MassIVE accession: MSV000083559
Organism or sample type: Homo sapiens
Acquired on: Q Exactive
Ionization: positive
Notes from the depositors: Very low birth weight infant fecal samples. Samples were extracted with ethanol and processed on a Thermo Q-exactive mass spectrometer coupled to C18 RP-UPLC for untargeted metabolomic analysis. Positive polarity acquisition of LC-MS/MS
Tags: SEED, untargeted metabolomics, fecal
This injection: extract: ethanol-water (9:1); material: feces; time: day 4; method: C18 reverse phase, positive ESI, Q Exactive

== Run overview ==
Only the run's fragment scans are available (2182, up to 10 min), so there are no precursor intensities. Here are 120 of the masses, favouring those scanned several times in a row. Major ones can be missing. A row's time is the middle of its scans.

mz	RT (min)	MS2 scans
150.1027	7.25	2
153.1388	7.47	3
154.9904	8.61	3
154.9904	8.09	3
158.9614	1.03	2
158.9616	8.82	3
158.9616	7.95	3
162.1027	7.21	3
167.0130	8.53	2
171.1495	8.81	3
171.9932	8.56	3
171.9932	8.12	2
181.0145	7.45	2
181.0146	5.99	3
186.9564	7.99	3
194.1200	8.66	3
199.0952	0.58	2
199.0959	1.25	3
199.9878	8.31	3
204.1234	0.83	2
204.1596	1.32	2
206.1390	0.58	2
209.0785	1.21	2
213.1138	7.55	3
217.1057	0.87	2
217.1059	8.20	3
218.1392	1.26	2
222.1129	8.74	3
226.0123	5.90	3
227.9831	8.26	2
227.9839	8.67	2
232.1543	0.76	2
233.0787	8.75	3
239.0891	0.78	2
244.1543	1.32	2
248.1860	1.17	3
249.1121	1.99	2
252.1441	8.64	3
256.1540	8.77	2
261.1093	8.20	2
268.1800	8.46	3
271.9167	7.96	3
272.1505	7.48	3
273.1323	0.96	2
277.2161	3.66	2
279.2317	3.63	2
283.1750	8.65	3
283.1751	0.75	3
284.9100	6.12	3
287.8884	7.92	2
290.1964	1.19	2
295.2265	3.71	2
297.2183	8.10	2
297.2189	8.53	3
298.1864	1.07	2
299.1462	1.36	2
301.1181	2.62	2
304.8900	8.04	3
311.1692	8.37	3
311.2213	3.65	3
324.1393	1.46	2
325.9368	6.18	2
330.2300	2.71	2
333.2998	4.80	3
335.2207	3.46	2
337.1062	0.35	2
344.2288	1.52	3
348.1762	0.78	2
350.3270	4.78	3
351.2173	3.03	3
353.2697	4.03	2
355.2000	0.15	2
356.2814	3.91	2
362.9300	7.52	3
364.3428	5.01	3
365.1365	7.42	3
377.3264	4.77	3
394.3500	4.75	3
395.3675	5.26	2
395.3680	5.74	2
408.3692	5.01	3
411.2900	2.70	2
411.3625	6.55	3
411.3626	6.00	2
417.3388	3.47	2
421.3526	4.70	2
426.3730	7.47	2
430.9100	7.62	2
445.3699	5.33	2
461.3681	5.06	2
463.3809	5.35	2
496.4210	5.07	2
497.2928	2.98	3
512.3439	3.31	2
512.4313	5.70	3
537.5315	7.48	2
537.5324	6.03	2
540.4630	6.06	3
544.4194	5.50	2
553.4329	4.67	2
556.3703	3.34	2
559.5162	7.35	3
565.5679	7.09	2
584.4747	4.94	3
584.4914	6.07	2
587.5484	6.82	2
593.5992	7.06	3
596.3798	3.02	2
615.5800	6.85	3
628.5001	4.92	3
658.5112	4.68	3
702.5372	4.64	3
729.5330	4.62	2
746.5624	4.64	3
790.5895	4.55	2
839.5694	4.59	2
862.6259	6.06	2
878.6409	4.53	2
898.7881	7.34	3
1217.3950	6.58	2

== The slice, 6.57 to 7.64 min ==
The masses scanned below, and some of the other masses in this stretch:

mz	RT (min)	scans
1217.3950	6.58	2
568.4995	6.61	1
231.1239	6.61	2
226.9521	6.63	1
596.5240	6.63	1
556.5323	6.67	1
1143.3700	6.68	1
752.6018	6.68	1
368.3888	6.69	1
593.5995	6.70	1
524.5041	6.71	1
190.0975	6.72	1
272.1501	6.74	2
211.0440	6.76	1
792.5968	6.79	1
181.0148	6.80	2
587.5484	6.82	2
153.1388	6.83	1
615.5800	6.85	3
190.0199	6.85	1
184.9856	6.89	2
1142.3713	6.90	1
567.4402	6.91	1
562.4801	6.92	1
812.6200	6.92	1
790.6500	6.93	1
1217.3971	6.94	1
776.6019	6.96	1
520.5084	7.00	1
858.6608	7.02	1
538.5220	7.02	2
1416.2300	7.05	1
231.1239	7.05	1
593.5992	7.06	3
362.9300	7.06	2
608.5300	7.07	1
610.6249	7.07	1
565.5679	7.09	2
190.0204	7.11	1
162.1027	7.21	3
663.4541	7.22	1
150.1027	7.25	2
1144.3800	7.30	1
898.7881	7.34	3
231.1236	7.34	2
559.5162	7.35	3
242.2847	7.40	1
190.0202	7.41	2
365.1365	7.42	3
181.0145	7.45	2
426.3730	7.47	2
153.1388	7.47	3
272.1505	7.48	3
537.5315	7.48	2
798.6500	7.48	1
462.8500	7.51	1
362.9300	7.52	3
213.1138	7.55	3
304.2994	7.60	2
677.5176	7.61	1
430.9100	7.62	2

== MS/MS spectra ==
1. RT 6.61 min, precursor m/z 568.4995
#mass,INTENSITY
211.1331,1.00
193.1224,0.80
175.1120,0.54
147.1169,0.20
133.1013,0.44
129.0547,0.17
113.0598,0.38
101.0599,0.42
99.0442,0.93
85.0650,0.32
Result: Fragments with one fitting formula: 147.1169 C11H15+, 133.1013 C10H13+, 101.0599 C5H9O2+, 85.0650 C5H9O+.

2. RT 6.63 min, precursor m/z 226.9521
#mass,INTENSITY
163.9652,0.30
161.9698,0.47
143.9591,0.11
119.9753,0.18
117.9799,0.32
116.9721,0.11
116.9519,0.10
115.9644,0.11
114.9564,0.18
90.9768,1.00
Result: Reads as salt cluster ion.

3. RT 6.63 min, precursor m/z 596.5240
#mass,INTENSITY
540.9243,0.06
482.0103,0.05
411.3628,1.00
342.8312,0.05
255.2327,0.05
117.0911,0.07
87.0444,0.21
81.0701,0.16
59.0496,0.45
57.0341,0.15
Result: Ion formula probably C36H70NO5+. This scan alone may not settle the call. Much of the strong signal is not assigned to this ion.

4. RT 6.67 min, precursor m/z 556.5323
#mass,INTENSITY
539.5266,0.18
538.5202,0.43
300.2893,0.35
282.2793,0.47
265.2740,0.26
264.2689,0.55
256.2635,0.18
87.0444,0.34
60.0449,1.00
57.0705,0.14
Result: Probably Cer 34:0;O3, C34H69NO4, as [M+H]+.
Peaks: 57.0705 C4H9+; 60.0449 C2H6NO+; 87.0444 C4H7O2+; 256.2635 C16H34NO+; 264.2689 C18H34N+; 282.2793 C18H36NO+; 300.2893 C18H38NO2+; 538.5202 C34H68NO3+ loss of H2O

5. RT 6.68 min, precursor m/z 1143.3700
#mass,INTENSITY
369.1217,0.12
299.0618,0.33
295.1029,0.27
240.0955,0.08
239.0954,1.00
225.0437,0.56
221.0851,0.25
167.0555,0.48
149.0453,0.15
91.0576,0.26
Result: Reads as siloxane background ion.

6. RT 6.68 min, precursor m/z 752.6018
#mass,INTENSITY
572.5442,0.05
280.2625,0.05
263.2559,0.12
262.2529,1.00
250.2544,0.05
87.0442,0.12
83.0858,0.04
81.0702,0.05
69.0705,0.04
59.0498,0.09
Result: Probably HexCer 38:3;O2, C44H81NO8, as [M+H]+.
Peaks: 59.0498 C3H7O+; 69.0705 C5H9+; 81.0702 C6H9+; 83.0858 C6H11+; 87.0442 C4H7O2+; 250.2544 C17H32N+; 262.2529 C18H32N+; 280.2625 C18H34NO+; 572.5442 C38H70NO2+ loss of C6H12O6

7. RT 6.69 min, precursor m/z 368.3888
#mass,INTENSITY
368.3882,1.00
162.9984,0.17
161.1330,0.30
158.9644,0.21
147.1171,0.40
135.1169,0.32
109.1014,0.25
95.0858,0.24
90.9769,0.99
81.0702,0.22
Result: Ion formula probably C24H50NO+. This spectrum alone may not be enough to confirm it.

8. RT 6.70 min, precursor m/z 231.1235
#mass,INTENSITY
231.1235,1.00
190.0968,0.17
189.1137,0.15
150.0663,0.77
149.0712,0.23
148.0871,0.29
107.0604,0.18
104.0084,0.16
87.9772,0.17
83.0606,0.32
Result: Ion C12H15N4O+, likely [M+H]+ of C12H14N4O; structure open. This scan alone may not settle the call.
Peaks: 83.0606 C4H7N2+ loss of C8H8N2O; 107.0604 C6H7N2+ loss of C6H8N2O; 148.0871 C8H10N3+ loss of C4H5NO; 149.0712 C8H9N2O+ loss of C4H6N2; 150.0663 C7H8N3O+ loss of C5H7N; 189.1137 C10H13N4+ loss of C2H2O; 190.0968 C10H12N3O+ loss of C2H3N; 231.1235 C12H15N4O+ (precursor)

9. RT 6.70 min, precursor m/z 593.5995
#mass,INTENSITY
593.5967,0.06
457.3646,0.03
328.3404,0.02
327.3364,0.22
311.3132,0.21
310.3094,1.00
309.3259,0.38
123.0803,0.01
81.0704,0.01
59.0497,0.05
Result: Likely CCCCCCCCCCCCCCCCCC(=O)NCCNC(=O)CCCCCCCCCCCCCCCCC or a close isomer (C38H76N2O2, [M+H]+). Likely class: Fatty Acyls.
Peaks: 59.0497 C3H7O+; 309.3259 C20H41N2+; 310.3094 C20H40NO+; 327.3364 C20H43N2O+; 593.5967 C38H77N2O2+ (precursor)

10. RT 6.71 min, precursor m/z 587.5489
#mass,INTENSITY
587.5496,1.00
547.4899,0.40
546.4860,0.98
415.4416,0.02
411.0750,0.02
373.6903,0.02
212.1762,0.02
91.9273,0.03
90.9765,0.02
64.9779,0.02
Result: Composition C36H72N2NaO2+; not identified further. This ion alone may not settle the call. Much of the strong signal is not assigned to this ion.

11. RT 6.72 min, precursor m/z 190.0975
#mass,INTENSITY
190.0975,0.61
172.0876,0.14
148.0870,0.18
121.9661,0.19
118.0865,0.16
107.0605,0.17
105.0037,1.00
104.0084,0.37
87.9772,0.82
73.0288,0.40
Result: Ion formula probably C10H12N3O+. Much of the strong signal is not assigned to this ion.

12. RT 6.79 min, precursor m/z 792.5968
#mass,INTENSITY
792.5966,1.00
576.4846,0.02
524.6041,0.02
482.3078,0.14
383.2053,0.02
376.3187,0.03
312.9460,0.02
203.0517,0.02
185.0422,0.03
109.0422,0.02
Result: Ion C44H83NNaO9+, likely [M+Na]+ of C44H83NO9; structure open. Likely class: Sphingolipids.
Peaks: 185.0422 C6H10NaO5+; 376.3187 C22H43NNaO2+; 482.3078 C24H45NNaO7+; 576.4846 C32H66NO7+; 792.5966 C44H83NNaO9+ (precursor)

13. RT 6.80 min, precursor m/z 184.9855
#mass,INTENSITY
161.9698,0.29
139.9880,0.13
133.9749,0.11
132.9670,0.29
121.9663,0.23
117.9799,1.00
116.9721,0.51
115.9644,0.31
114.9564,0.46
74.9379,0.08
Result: Reads as inorganic or metal-containing ion.

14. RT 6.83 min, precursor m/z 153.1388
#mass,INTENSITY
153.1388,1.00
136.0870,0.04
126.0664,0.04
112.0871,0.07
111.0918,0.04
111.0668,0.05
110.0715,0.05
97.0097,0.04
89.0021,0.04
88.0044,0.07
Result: Ion formula probably C9H17N2+. This scan alone may not settle the call.

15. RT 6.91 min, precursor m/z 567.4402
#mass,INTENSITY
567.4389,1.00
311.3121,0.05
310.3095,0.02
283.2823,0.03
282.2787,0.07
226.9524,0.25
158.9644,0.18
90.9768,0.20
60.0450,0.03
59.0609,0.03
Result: Ion formula probably C35H60NaO4+. This ion alone may not settle the call.

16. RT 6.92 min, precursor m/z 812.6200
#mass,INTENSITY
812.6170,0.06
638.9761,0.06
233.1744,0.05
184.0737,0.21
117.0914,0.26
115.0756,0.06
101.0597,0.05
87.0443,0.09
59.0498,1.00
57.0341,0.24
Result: Probably HexCer 38:0;O4, C44H87NO10, as [M+Na]+. This ion alone may not settle the call.
Peaks: 57.0341 C3H5O+; 59.0498 C3H7O+; 87.0443 C4H7O2+; 101.0597 C5H9O2+; 115.0756 C6H11O2+; 117.0914 C6H13O2+; 233.1744 C12H25O4+; 812.6170 C44H87NNaO10+ (precursor)

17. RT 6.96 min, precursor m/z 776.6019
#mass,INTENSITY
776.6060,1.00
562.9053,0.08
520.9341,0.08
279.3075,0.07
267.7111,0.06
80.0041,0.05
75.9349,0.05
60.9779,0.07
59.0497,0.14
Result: Composition C44H83NNaO8+; not identified further. This ion alone may not settle the call.

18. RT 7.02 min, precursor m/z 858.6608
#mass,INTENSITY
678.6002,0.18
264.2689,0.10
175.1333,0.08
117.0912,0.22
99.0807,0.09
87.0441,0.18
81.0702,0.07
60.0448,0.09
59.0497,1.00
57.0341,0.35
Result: Precursor loses C6H12O6 to 678.6002. Fragments with one fitting formula: 99.0807 C6H11O+, 87.0441 C4H7O2+, 81.0702 C6H9+, 60.0448 C2H6NO+, 59.0497 C3H7O+, 57.0341 C3H5O+.

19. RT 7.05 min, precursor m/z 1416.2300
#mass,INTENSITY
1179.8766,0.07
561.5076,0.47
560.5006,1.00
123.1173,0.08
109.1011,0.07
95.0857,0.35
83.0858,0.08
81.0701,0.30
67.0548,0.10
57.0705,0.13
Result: Fragments with one fitting formula: 123.1173 C9H15+, 109.1011 C8H13+, 95.0857 C7H11+, 83.0858 C6H11+, 81.0701 C6H9+, 67.0548 C5H7+, 57.0705 C4H9+.

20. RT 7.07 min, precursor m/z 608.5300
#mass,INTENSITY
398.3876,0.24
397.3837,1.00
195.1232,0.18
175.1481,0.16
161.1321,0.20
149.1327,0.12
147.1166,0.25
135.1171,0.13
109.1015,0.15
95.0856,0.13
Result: Fragments with one fitting formula: 161.1321 C12H17+, 149.1327 C11H17+, 147.1166 C11H15+, 135.1171 C10H15+, 109.1015 C8H13+, 95.0856 C7H11+.

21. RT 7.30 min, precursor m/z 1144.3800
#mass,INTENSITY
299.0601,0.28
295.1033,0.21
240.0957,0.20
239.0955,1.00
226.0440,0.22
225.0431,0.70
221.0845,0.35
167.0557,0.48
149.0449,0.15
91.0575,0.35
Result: Reads as siloxane background ion.

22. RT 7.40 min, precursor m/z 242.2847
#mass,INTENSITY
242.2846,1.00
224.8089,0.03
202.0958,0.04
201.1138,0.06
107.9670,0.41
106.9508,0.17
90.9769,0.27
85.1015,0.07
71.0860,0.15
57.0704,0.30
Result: Composition C16H36N+; not identified further.

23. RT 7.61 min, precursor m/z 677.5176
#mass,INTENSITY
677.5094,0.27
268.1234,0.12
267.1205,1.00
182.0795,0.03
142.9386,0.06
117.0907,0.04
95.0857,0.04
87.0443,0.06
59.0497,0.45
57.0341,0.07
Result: Fragments with one fitting formula: 87.0443 C4H7O2+, 59.0497 C3H7O+, 57.0341 C3H5O+.

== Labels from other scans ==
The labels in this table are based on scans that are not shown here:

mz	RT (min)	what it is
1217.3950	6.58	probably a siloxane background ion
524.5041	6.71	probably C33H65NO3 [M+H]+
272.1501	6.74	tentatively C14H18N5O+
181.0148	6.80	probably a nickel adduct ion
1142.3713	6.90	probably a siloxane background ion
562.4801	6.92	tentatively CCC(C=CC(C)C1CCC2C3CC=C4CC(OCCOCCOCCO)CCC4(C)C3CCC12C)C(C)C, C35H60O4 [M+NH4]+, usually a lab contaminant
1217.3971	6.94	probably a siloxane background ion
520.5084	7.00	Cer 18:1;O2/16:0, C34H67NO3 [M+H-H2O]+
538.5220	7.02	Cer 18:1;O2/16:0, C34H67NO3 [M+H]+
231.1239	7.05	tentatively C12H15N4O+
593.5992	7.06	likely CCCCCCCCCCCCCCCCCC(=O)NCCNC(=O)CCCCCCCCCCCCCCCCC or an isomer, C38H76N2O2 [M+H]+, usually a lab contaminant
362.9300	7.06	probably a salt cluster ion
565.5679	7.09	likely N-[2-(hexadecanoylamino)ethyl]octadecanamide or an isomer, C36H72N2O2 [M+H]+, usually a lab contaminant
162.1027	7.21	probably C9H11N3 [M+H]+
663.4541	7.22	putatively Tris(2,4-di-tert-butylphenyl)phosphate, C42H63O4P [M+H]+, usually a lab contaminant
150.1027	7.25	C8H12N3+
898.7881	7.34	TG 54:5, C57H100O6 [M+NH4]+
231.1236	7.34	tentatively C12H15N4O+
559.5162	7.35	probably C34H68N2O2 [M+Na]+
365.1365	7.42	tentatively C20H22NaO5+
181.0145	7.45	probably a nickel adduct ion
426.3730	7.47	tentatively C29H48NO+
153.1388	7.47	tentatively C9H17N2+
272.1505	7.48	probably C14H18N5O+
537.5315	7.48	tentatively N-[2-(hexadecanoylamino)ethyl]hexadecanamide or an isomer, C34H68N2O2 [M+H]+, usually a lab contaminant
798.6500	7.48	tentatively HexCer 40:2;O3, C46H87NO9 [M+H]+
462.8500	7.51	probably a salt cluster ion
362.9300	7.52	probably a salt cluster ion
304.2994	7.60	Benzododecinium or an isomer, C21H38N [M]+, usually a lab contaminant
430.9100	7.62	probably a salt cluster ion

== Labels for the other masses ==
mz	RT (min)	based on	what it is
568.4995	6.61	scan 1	unknown
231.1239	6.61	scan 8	probably C12H14N4O [M+H]+
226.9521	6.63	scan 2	probably a salt cluster ion
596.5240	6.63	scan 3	tentatively C36H70NO5+ (the spectrum may be mixed)
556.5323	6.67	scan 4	likely Cer 34:0;O3, C34H69NO4 [M+H]+
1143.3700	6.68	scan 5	probably a siloxane background ion
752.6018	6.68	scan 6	likely HexCer 38:3;O2, C44H81NO8 [M+H]+
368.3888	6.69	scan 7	tentatively C24H50NO+
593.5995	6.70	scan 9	likely CCCCCCCCCCCCCCCCCC(=O)NCCNC(=O)CCCCCCCCCCCCCCCCC or an isomer, C38H76N2O2 [M+H]+, usually a lab contaminant
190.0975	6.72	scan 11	tentatively C10H12N3O+ (the spectrum may be mixed)
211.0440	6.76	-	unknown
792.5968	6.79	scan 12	probably C44H83NO9 [M+Na]+
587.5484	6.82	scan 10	probably C36H72N2NaO2+ (the spectrum may be mixed)
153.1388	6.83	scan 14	tentatively C9H17N2+
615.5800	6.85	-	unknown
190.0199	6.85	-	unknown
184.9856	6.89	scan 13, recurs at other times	probably an inorganic or metal-containing ion (perhaps background, or a peak's tail)
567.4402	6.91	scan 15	tentatively C35H60NaO4+
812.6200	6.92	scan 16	likely HexCer 38:0;O4, C44H87NO10 [M+Na]+
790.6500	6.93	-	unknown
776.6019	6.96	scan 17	probably C44H83NNaO8+
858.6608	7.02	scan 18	unknown
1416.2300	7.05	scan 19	unknown
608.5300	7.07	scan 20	unknown
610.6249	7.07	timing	probably [M+NH4]+ of the molecule that gives 593.5992 (C38H76N2O2), usually a lab contaminant
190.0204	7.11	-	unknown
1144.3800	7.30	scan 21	probably a siloxane background ion
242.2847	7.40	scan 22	probably C16H36N+
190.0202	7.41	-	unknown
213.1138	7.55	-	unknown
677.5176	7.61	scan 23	unknown

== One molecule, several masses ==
- At 7.06 min, 2 masses probably come from one molecule, likely CCCCCCCCCCCCCCCCCC(=O)NCCNC(=O)CCCCCCCCCCCCCCCCC or an isomer (C38H76N2O2), usually a lab contaminant: 593.5992 [M+H]+ and 610.6249 [M+NH4]+.